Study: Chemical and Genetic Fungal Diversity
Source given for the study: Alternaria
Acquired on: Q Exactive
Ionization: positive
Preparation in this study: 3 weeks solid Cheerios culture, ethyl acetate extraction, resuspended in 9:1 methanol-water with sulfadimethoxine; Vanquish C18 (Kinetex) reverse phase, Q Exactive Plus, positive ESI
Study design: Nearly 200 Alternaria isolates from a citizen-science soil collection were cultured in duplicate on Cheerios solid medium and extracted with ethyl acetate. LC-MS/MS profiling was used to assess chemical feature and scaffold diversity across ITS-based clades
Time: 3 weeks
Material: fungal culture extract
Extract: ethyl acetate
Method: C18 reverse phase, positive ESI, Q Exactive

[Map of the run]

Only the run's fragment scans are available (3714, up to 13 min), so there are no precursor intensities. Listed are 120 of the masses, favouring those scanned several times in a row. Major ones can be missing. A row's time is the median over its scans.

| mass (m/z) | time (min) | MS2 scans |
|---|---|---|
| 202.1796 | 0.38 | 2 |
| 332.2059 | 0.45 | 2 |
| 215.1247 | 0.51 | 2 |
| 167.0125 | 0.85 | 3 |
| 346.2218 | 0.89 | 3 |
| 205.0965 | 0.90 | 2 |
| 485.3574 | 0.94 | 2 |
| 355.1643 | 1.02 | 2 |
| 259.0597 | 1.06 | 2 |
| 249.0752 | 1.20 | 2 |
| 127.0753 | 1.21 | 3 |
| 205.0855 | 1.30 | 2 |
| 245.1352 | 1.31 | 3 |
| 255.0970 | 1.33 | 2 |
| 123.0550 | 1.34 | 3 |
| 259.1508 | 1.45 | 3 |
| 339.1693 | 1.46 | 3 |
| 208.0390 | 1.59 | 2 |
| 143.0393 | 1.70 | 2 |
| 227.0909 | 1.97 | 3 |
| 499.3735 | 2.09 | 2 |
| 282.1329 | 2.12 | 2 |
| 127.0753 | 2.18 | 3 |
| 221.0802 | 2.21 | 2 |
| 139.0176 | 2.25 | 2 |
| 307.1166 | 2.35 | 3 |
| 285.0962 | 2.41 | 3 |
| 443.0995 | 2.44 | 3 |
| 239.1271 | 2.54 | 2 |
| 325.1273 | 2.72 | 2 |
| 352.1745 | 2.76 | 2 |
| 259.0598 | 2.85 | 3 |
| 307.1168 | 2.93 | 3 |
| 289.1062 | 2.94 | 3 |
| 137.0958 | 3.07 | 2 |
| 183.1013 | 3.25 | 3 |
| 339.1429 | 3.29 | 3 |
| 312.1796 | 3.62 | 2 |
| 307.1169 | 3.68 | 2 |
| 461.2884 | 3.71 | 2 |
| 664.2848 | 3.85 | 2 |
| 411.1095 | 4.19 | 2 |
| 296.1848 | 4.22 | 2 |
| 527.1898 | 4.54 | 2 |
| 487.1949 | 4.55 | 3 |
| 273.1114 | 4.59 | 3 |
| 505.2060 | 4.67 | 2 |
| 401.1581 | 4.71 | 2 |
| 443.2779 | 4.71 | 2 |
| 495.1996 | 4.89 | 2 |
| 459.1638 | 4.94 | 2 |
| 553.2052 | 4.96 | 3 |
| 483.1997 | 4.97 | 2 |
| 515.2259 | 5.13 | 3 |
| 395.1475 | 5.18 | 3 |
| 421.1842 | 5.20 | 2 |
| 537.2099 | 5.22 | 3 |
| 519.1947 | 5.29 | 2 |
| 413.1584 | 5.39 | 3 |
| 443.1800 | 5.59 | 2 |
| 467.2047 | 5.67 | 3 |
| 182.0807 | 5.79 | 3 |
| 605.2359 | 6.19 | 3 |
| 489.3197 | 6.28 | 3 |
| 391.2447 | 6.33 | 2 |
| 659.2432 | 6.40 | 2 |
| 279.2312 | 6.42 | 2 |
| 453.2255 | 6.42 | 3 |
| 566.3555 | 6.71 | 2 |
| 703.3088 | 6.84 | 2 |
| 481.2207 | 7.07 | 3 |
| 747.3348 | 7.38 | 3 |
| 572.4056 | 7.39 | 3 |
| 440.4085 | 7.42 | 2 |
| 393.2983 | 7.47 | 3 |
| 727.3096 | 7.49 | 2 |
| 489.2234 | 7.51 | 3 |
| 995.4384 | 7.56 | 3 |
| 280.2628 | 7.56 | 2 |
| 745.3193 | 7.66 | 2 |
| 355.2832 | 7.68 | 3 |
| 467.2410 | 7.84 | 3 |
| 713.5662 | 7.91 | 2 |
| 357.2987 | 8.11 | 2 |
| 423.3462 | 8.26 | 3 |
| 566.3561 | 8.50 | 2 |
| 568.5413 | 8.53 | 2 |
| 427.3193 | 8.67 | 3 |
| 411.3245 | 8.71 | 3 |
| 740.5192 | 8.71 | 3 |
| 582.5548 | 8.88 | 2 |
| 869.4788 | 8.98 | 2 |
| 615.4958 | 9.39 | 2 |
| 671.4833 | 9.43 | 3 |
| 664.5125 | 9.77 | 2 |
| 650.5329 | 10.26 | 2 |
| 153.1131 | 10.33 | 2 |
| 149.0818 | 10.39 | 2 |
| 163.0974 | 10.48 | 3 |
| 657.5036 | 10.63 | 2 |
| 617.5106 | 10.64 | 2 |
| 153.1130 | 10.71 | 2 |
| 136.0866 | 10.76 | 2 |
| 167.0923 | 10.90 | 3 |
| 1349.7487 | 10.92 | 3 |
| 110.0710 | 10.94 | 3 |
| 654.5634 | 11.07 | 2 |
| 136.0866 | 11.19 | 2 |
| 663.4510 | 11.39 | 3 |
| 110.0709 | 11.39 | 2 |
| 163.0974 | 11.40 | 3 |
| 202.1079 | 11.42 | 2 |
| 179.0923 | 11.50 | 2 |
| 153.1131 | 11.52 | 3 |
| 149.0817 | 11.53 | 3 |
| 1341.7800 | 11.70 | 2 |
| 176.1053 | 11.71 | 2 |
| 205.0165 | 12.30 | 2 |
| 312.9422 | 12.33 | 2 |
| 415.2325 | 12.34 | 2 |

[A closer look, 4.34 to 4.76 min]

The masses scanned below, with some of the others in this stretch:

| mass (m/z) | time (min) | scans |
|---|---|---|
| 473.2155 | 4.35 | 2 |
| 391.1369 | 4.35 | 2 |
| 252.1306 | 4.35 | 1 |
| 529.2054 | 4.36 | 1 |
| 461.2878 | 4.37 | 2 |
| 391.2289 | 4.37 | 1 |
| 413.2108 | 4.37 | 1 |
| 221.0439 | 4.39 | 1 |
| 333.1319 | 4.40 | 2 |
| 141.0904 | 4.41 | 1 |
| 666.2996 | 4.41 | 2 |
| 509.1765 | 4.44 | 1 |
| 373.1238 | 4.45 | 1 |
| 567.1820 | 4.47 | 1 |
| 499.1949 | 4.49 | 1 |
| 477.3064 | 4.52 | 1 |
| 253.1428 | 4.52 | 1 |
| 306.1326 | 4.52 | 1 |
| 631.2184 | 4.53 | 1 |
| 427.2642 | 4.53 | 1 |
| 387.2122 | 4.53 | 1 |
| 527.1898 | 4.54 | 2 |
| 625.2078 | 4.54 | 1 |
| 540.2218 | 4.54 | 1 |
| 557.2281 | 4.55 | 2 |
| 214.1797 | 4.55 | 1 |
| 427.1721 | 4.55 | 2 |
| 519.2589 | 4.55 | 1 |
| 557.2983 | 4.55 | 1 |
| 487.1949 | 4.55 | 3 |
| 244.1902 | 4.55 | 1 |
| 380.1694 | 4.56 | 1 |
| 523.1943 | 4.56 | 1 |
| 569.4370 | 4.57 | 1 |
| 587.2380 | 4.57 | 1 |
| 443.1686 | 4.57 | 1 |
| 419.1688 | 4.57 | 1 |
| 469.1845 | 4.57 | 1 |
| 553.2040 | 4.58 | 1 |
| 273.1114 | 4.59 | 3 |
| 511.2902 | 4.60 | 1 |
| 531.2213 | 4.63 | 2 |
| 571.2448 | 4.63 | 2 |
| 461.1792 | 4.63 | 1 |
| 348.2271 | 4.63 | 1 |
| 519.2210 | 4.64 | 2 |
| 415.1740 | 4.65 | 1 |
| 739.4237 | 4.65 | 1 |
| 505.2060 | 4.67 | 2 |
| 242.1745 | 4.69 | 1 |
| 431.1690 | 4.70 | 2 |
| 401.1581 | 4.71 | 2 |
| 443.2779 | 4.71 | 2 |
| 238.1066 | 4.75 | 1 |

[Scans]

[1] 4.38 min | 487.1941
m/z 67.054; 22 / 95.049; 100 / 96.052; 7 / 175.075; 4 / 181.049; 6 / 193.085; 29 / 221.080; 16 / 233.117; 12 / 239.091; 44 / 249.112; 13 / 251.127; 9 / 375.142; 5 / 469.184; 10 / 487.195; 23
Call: Ion C26H31O9+, likely [M+H]+ of C26H30O9; structure open.
Peak formulas, by exact mass: 487.195 = C26H31O9+ precursor; 469.184 = C26H29O8+ (loss of H2O); 375.142 = C20H23O7+; 251.127 = C14H19O4+; 249.112 = C14H17O4+; 239.091 = C12H15O5+; 233.117 = C14H17O3+; 221.080 = C12H13O4+; 193.085 = C11H13O3+; 181.049 = C9H9O4+; 175.075 = C11H11O2+; 95.049 = C6H7O+; 67.054 = C5H7+

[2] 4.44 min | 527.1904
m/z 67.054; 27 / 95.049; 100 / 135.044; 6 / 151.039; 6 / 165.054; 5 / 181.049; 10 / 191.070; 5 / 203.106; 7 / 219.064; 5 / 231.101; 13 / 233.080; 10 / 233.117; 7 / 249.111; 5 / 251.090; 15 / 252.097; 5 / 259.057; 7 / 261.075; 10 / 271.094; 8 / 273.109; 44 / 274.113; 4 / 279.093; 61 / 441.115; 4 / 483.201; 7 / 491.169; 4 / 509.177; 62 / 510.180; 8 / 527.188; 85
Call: Composition C28H31O10+; not identified further.
Peak formulas, by exact mass: 527.188 = C28H31O10+ precursor; 491.169 = C28H27O8+ (loss of 2 H2O); 483.201 = C27H31O8+ (loss of CO2); 261.075 = C14H13O5+; 251.090 = C13H15O5+; 249.111 = C14H17O4+; 233.117 = C14H17O3+; 233.080 = C13H13O4+; 231.101 = C14H15O3+; 219.064 = C12H11O4+; 203.106 = C13H15O2+; 191.070 = C11H11O3+; 181.049 = C9H9O4+; 165.054 = C9H9O3+; 151.039 = C8H7O3+; 135.044 = C8H7O2+; 95.049 = C6H7O+; 67.054 = C5H7+

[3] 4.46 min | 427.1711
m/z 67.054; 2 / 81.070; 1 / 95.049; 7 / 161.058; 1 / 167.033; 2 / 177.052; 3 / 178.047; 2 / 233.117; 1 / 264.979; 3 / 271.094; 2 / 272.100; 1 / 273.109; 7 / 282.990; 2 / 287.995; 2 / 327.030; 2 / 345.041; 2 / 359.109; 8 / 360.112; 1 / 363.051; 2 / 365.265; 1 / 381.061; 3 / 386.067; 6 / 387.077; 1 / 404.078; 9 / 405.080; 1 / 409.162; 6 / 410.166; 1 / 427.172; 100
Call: Ion C22H28NaO7+, likely [M+Na]+ of C22H28O7; structure open.
Peak formulas, by exact mass: 427.172 = C22H28NaO7+ precursor; 409.162 = C22H26NaO6+ (loss of H2O); 359.109 = C17H20NaO7+ (loss of C5H8); 273.109 = C14H18NaO4+; 272.100 = C14H17NaO4+•; 271.094 = C14H16NaO4+; 233.117 = C14H17O3+; 177.052 = C8H10NaO3+; 167.033 = C8H7O4+; 161.058 = C8H10NaO2+; 95.049 = C6H7O+; 81.070 = C6H9+; 67.054 = C5H7+

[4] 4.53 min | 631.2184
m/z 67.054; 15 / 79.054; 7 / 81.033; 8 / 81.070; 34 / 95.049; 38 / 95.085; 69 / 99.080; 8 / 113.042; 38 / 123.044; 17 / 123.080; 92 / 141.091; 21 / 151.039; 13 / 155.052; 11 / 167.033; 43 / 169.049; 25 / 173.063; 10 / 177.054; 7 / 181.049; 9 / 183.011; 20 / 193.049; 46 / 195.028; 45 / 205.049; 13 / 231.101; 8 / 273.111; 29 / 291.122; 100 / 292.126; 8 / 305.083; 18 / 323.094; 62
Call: Fragments with one fitting formula: 141.091 C8H13O2+, 123.080 C8H11O+, 123.044 C7H7O2+, 99.080 C6H11O+, 95.085 C7H11+, 95.049 C6H7O+, 81.070 C6H9+, 81.033 C5H5O+, 79.054 C6H7+, 67.054 C5H7+.

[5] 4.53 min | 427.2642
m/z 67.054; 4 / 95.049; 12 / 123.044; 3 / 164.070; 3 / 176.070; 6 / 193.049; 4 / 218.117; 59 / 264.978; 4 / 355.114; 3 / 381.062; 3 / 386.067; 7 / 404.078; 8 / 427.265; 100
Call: Tentative composition C21H40NaO7+. Another ion of the same compound would help confirm this.

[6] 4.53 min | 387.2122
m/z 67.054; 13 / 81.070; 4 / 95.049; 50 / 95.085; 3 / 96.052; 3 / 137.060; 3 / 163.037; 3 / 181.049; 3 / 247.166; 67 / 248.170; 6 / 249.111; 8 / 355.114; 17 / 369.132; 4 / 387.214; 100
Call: Tentative composition C21H32NaO5+. A better scan would help confirm this.
Peak formulas, by exact mass: 387.214 = C21H32NaO5+ precursor; 249.111 = C14H17O4+; 247.166 = C14H24NaO2+; 181.049 = C9H9O4+; 163.037 = C7H8NaO3+; 137.060 = C8H9O2+; 95.085 = C7H11+; 95.049 = C6H7O+; 81.070 = C6H9+; 67.054 = C5H7+

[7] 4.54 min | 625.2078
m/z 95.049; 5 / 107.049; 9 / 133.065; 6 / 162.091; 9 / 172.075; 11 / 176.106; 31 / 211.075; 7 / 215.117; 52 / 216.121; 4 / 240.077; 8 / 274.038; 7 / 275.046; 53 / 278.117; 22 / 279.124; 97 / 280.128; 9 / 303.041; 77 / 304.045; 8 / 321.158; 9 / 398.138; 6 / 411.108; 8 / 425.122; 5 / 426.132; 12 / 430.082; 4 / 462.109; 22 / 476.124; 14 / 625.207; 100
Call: Fragments with one fitting formula: 107.049 C7H7O+, 95.049 C6H7O+.

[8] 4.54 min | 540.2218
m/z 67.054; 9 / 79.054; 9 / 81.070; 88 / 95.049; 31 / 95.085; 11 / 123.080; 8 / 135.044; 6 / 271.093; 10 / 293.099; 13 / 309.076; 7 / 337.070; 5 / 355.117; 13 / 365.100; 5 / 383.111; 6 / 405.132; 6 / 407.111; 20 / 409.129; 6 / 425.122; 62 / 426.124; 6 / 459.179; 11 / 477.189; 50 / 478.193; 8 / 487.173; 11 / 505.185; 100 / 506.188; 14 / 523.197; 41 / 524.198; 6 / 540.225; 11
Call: Ion C29H34NO9+, likely [M+NH4]+ of C29H30O9; structure open.
Peak formulas, by exact mass: 540.225 = C29H34NO9+ precursor; 523.197 = C29H31O9+ (loss of NH3); 505.185 = C29H29O8+ (loss of H2O + NH3); 487.173 = C29H27O7+ (loss of 2 H2O + NH3); 477.189 = C28H29O7+ (loss of CH5NO2); 459.179 = C28H27O6+; 425.122 = C23H21O8+; 407.111 = C23H19O7+; 405.132 = C24H21O6+; 383.111 = C21H19O7+; 365.100 = C21H17O6+; 355.117 = C20H19O6+; 337.070 = C19H13O6+; 309.076 = C18H13O5+; 135.044 = C8H7O2+; 123.080 = C8H11O+; 95.085 = C7H11+; 95.049 = C6H7O+; 81.070 = C6H9+; 79.054 = C6H7+; 67.054 = C5H7+

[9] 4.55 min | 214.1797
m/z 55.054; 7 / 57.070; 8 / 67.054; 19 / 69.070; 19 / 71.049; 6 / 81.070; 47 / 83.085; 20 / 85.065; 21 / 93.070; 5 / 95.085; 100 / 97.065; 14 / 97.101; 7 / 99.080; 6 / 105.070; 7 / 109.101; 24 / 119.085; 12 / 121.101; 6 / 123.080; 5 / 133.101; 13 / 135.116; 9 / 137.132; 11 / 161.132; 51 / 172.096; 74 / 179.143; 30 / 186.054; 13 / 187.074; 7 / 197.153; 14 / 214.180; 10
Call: Composition C12H24NO2+; not identified further.
Peak formulas, by exact mass: 214.180 = C12H24NO2+ precursor; 197.153 = C12H21O2+ (loss of NH3); 179.143 = C12H19O+ (loss of H2O + NH3); 161.132 = C12H17+ (loss of 2 H2O + NH3); 137.132 = C10H17+ (loss of C2H7NO2); 135.116 = C10H15+; 133.101 = C10H13+; 121.101 = C9H13+; 119.085 = C9H11+; 109.101 = C8H13+; 105.070 = C8H9+; 99.080 = C6H11O+; 97.101 = C7H13+; 97.065 = C6H9O+; 95.085 = C7H11+; 93.070 = C7H9+; 85.065 = C5H9O+; 83.085 = C6H11+; 81.070 = C6H9+; 71.049 = C4H7O+; 69.070 = C5H9+; 67.054 = C5H7+; 57.070 = C4H9+; 55.054 = C4H7+

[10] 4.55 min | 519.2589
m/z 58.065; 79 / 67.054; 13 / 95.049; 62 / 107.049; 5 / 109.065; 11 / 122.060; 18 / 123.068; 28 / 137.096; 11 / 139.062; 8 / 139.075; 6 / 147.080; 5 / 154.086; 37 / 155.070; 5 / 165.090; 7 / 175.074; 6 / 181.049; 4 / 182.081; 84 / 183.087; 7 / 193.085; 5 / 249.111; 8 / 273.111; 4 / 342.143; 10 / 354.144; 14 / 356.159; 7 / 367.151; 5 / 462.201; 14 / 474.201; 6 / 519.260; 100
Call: Tentative composition C29H35N4O5+.
Peak formulas, by exact mass: 519.260 = C29H35N4O5+ precursor; 474.201 = C27H28N3O5+ (loss of C2H7N); 462.201 = C26H28N3O5+ (loss of C3H7N); 356.159 = C19H22N3O4+; 354.144 = C19H20N3O4+; 342.143 = C18H20N3O4+; 273.111 = C16H17O4+; 249.111 = C14H17O4+; 193.085 = C11H13O3+; 183.087 = C7H11N4O2+; 182.081 = C9H12NO3+; 181.049 = C9H9O4+; 175.074 = C11H11O2+; 165.090 = C10H13O2+; 155.070 = C8H11O3+; 154.086 = C8H12NO2+; 147.080 = C10H11O+; 139.075 = C8H11O2+; 137.096 = C9H13O+; 123.068 = C7H9NO+•; 122.060 = C7H8NO+; 109.065 = C7H9O+; 107.049 = C7H7O+; 95.049 = C6H7O+; 67.054 = C5H7+; 58.065 = C3H8N+

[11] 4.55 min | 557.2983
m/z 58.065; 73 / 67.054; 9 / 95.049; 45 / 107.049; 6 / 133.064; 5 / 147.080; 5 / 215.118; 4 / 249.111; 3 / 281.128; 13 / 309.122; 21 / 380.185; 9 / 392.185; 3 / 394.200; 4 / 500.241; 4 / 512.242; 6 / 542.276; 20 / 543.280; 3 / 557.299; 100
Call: Fragments with one fitting formula: 107.049 C7H7O+, 95.049 C6H7O+, 67.054 C5H7+, 58.065 C3H8N+.

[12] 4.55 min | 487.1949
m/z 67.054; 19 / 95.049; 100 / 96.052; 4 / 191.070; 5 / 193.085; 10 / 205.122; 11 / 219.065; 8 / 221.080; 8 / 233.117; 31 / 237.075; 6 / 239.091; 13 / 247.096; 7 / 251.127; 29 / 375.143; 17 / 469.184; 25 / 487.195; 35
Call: Composition C26H31O9+; not identified further.
Peak formulas, by exact mass: 487.195 = C26H31O9+ precursor; 469.184 = C26H29O8+ (loss of H2O); 375.143 = C20H23O7+; 251.127 = C14H19O4+; 247.096 = C14H15O4+; 239.091 = C12H15O5+; 237.075 = C12H13O5+; 233.117 = C14H17O3+; 221.080 = C12H13O4+; 219.065 = C12H11O4+; 205.122 = C13H17O2+; 193.085 = C11H13O3+; 191.070 = C11H11O3+; 95.049 = C6H7O+; 67.054 = C5H7+

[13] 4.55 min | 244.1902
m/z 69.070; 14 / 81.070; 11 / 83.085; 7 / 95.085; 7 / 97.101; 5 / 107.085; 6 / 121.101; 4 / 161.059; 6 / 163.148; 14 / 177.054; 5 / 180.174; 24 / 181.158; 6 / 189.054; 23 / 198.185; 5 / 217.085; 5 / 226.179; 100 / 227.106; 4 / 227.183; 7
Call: Ion C13H26NO3+, likely [M+H]+ of C13H25NO3; structure open. Likely class: Fatty Acyls.
Possible structures for C13H25NO3 [M+H]+ (probability): 13-amino-13-oxotridecanoic acid, NC(=O)CCCCCCCCCCCC(=O)O (in silico), p=21%; other, p=79%
Peak formulas, by exact mass: 226.179 = C13H24NO2+ (loss of H2O); 198.185 = C12H24NO+ (loss of CH2O2); 181.158 = C12H21O+ (loss of CH5NO2); 180.174 = C12H22N+ (loss of CH2O2 + H2O); 163.148 = C12H19+; 121.101 = C9H13+; 107.085 = C8H11+; 97.101 = C7H13+; 95.085 = C7H11+; 83.085 = C6H11+; 81.070 = C6H9+; 69.070 = C5H9+

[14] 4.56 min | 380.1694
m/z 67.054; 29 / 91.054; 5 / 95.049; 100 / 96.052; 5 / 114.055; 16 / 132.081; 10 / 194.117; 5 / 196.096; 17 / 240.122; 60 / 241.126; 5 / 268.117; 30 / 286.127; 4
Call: Ion C19H26NO7+, likely [M+H]+ of C19H25NO7; structure open.
Peak formulas, by exact mass: 286.127 = C13H20NO6+ (loss of C6H6O); 268.117 = C13H18NO5+; 240.122 = C12H18NO4+; 196.096 = C10H14NO3+; 194.117 = C11H16NO2+; 132.081 = C9H10N+; 114.055 = C5H8NO2+; 95.049 = C6H7O+; 91.054 = C7H7+; 67.054 = C5H7+

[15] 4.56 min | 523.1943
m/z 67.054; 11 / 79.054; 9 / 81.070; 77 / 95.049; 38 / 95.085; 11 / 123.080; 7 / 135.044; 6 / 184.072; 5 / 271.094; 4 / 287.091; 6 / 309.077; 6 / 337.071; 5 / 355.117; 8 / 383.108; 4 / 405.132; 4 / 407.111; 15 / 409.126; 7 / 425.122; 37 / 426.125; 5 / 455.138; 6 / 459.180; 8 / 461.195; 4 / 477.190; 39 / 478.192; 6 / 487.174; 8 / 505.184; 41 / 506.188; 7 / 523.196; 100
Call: Appears at about the same time as scan 8, and together they fit one molecule, C29H30O9, as [M+NH4]+ there and [M+H]+ here. That would make the ion C29H31O9+.
Peak formulas, by exact mass: 523.196 = C29H31O9+ precursor; 505.184 = C29H29O8+ (loss of H2O); 487.174 = C29H27O7+ (loss of 2 H2O); 477.190 = C28H29O7+ (loss of CH2O2); 461.195 = C28H29O6+ (loss of CH2O3); 459.180 = C28H27O6+ (loss of CH2O2 + H2O); 425.122 = C23H21O8+ (loss of C6H10O); 409.126 = C23H21O7+; 407.111 = C23H19O7+; 405.132 = C24H21O6+; 355.117 = C20H19O6+; 287.091 = C16H15O5+; 135.044 = C8H7O2+; 123.080 = C8H11O+; 95.085 = C7H11+; 95.049 = C6H7O+; 81.070 = C6H9+; 79.054 = C6H7+; 67.054 = C5H7+

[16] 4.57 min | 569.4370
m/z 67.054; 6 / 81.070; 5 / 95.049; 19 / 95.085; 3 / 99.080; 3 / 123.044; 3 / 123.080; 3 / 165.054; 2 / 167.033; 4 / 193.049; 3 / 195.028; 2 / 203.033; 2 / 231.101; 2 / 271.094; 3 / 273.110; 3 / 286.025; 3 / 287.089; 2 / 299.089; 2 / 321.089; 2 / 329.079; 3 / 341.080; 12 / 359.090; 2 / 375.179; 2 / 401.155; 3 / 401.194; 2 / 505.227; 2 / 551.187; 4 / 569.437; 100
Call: Fragments with one fitting formula: 123.080 C8H11O+, 123.044 C7H7O2+, 99.080 C6H11O+, 95.085 C7H11+, 95.049 C6H7O+, 81.070 C6H9+, 67.054 C5H7+.

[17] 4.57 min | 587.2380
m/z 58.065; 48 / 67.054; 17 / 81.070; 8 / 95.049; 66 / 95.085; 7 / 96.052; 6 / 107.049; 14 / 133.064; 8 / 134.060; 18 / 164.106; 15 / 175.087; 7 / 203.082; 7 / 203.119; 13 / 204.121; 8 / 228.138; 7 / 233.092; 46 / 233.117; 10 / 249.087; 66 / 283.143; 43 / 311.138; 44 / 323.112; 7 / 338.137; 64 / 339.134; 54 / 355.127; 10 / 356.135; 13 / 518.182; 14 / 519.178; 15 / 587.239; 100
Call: Ranked ion formulas (unconfirmed): C33H35N2O8+, score 0.10. Fragments with one fitting formula: 164.106 C10H14NO+, 107.049 C7H7O+, 95.085 C7H11+, 95.049 C6H7O+, 81.070 C6H9+, 67.054 C5H7+, 58.065 C3H8N+.

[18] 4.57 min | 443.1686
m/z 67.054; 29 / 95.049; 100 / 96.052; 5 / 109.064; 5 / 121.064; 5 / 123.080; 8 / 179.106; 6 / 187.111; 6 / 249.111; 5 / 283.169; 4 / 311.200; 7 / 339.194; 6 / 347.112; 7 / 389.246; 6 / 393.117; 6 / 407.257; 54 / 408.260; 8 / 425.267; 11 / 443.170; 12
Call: Ion C24H27O8+, likely [M+H]+ of C24H26O8; structure open.
Peak formulas, by exact mass: 443.170 = C24H27O8+ precursor; 347.112 = C18H19O7+ (loss of C6H8O); 311.200 = C21H27O2+; 283.169 = C19H23O2+; 249.111 = C14H17O4+; 187.111 = C13H15O+; 179.106 = C11H15O2+; 123.080 = C8H11O+; 121.064 = C8H9O+; 109.064 = C7H9O+; 95.049 = C6H7O+; 67.054 = C5H7+

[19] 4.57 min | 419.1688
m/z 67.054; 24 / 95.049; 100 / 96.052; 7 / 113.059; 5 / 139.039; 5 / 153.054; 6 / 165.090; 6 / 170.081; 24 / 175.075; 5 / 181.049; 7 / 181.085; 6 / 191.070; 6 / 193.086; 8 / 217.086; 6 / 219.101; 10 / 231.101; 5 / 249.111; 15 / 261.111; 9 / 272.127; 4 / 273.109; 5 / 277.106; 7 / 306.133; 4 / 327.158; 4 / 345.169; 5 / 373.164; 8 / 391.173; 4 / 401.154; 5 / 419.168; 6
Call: Composition C22H27O8+; not identified further.
Peak formulas, by exact mass: 419.168 = C22H27O8+ precursor; 391.173 = C21H27O7+ (loss of CO); 373.164 = C21H25O6+ (loss of CH2O2); 345.169 = C20H25O5+ (loss of C2H2O3); 327.158 = C20H23O4+ (loss of C2H4O4); 277.106 = C15H17O5+; 261.111 = C15H17O4+; 249.111 = C14H17O4+; 231.101 = C14H15O3+; 219.101 = C13H15O3+; 217.086 = C13H13O3+; 193.086 = C11H13O3+; 191.070 = C11H11O3+; 181.085 = C10H13O3+; 181.049 = C9H9O4+; 175.075 = C11H11O2+; 165.090 = C10H13O2+; 153.054 = C8H9O3+; 139.039 = C7H7O3+; 113.059 = C6H9O2+; 95.049 = C6H7O+; 67.054 = C5H7+

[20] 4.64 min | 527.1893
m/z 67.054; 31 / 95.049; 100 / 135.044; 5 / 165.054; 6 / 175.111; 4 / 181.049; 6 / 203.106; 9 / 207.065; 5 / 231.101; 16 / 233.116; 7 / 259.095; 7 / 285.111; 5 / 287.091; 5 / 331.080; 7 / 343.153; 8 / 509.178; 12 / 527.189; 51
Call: Composition C28H31O10+; not identified further.
Peak formulas, by exact mass: 527.189 = C28H31O10+ precursor; 509.178 = C28H29O9+ (loss of H2O); 343.153 = C20H23O5+; 331.080 = C17H15O7+; 287.091 = C16H15O5+; 285.111 = C17H17O4+; 259.095 = C15H15O4+; 233.116 = C14H17O3+; 231.101 = C14H15O3+; 207.065 = C11H11O4+; 203.106 = C13H15O2+; 181.049 = C9H9O4+; 175.111 = C12H15O+; 165.054 = C9H9O3+; 135.044 = C8H7O2+; 95.049 = C6H7O+; 67.054 = C5H7+

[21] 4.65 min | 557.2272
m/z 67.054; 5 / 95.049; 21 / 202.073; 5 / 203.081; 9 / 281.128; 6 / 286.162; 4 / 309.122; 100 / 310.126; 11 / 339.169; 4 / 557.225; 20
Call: Fragments with one fitting formula: 95.049 C6H7O+, 67.054 C5H7+.

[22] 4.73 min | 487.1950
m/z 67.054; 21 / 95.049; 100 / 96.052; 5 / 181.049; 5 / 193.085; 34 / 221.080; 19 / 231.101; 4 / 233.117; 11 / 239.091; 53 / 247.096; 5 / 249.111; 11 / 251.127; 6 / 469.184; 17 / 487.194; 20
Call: Composition C26H31O9+; not identified further.
Peak formulas, by exact mass: 487.194 = C26H31O9+ precursor; 469.184 = C26H29O8+ (loss of H2O); 251.127 = C14H19O4+; 249.111 = C14H17O4+; 247.096 = C14H15O4+; 239.091 = C12H15O5+; 233.117 = C14H17O3+; 231.101 = C14H15O3+; 221.080 = C12H13O4+; 193.085 = C11H13O3+; 181.049 = C9H9O4+; 95.049 = C6H7O+; 67.054 = C5H7+

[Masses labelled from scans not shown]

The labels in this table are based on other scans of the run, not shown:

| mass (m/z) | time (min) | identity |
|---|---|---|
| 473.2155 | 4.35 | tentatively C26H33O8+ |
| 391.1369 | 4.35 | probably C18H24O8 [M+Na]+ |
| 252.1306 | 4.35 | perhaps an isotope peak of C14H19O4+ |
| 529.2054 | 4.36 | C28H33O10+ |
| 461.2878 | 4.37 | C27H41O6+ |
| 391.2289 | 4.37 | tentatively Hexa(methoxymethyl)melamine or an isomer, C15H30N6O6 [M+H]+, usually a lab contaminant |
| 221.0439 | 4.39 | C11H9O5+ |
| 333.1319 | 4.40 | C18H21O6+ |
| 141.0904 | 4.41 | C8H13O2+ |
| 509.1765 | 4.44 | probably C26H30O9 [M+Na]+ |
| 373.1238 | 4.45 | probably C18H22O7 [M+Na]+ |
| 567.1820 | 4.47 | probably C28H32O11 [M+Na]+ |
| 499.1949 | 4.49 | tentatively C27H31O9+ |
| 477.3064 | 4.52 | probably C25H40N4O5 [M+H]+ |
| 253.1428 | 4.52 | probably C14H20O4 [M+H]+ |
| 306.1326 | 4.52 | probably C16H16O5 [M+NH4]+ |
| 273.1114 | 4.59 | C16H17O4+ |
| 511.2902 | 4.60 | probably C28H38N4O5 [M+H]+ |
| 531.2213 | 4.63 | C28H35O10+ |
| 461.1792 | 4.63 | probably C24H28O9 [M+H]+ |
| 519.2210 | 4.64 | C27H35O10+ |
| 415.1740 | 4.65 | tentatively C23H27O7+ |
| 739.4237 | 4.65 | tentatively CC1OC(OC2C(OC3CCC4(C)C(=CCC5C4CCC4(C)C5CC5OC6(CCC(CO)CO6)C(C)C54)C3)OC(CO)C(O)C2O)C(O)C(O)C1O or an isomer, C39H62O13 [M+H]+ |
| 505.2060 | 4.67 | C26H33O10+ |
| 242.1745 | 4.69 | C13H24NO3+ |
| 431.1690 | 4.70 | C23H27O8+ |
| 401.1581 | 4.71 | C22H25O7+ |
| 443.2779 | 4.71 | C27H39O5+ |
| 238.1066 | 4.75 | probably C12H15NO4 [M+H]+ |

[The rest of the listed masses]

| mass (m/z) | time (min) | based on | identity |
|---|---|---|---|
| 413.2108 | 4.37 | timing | probably [M+Na]+ of the molecule that gives 391.2289 (tentatively Hexa(methoxymethyl)melamine or an isomer), usually a lab contaminant |
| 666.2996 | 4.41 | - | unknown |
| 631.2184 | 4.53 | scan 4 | unknown |
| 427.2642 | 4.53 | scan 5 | tentatively C21H40NaO7+ |
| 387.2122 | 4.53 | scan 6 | tentatively C21H32NaO5+ |
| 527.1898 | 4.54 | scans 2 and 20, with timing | probably [M+H-H2O]+ of the molecule that gives 567.1820 (C28H32O11) |
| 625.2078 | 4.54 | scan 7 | unknown |
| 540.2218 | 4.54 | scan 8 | probably C29H30O9 [M+NH4]+ |
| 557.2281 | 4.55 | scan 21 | unknown |
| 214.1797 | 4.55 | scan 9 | C12H24NO2+ |
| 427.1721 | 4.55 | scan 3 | probably C22H28O7 [M+Na]+ |
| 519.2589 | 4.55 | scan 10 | tentatively C29H35N4O5+ |
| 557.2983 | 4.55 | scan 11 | unknown |
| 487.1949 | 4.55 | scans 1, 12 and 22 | probably C26H30O9 [M+H]+ |
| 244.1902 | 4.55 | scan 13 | probably C13H25NO3 [M+H]+ |
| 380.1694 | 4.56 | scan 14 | probably C19H25NO7 [M+H]+ |
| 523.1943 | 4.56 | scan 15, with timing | probably [M+H]+ of the molecule that gives 540.2218 (C29H30O9) |
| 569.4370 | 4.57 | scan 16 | unknown |
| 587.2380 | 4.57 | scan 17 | unknown |
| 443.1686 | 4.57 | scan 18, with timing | probably [M+H-H2O]+ of the molecule that gives 461.1792 (C24H28O9) |
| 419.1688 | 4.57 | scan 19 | C22H27O8+ |
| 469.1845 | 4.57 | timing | probably [M+H-H2O]+ of the molecule that gives 487.1949 (C26H30O9) |
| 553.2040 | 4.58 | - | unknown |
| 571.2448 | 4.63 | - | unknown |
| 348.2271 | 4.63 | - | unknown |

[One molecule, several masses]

- At 4.37 min, 2 masses probably come from one molecule, tentatively Hexa(methoxymethyl)melamine or an isomer (C15H30N6O6), usually a lab contaminant: 391.2289 [M+H]+ and 413.2108 [M+Na]+.
- At 4.47 min, 2 masses probably come from one molecule, C28H32O11: 567.1820 [M+Na]+ and 527.1898 [M+H-H2O]+.
- At 4.54 min, 2 masses probably come from one molecule, C29H30O9: 540.2218 [M+NH4]+ and 523.1943 [M+H]+.
- At 4.55 min, 2 masses probably come from one molecule, C26H30O9: 487.1949 [M+H]+ and 469.1845 [M+H-H2O]+.
- At 4.63 min, 2 masses probably come from one molecule, C24H28O9: 461.1792 [M+H]+ and 443.1686 [M+H-H2O]+.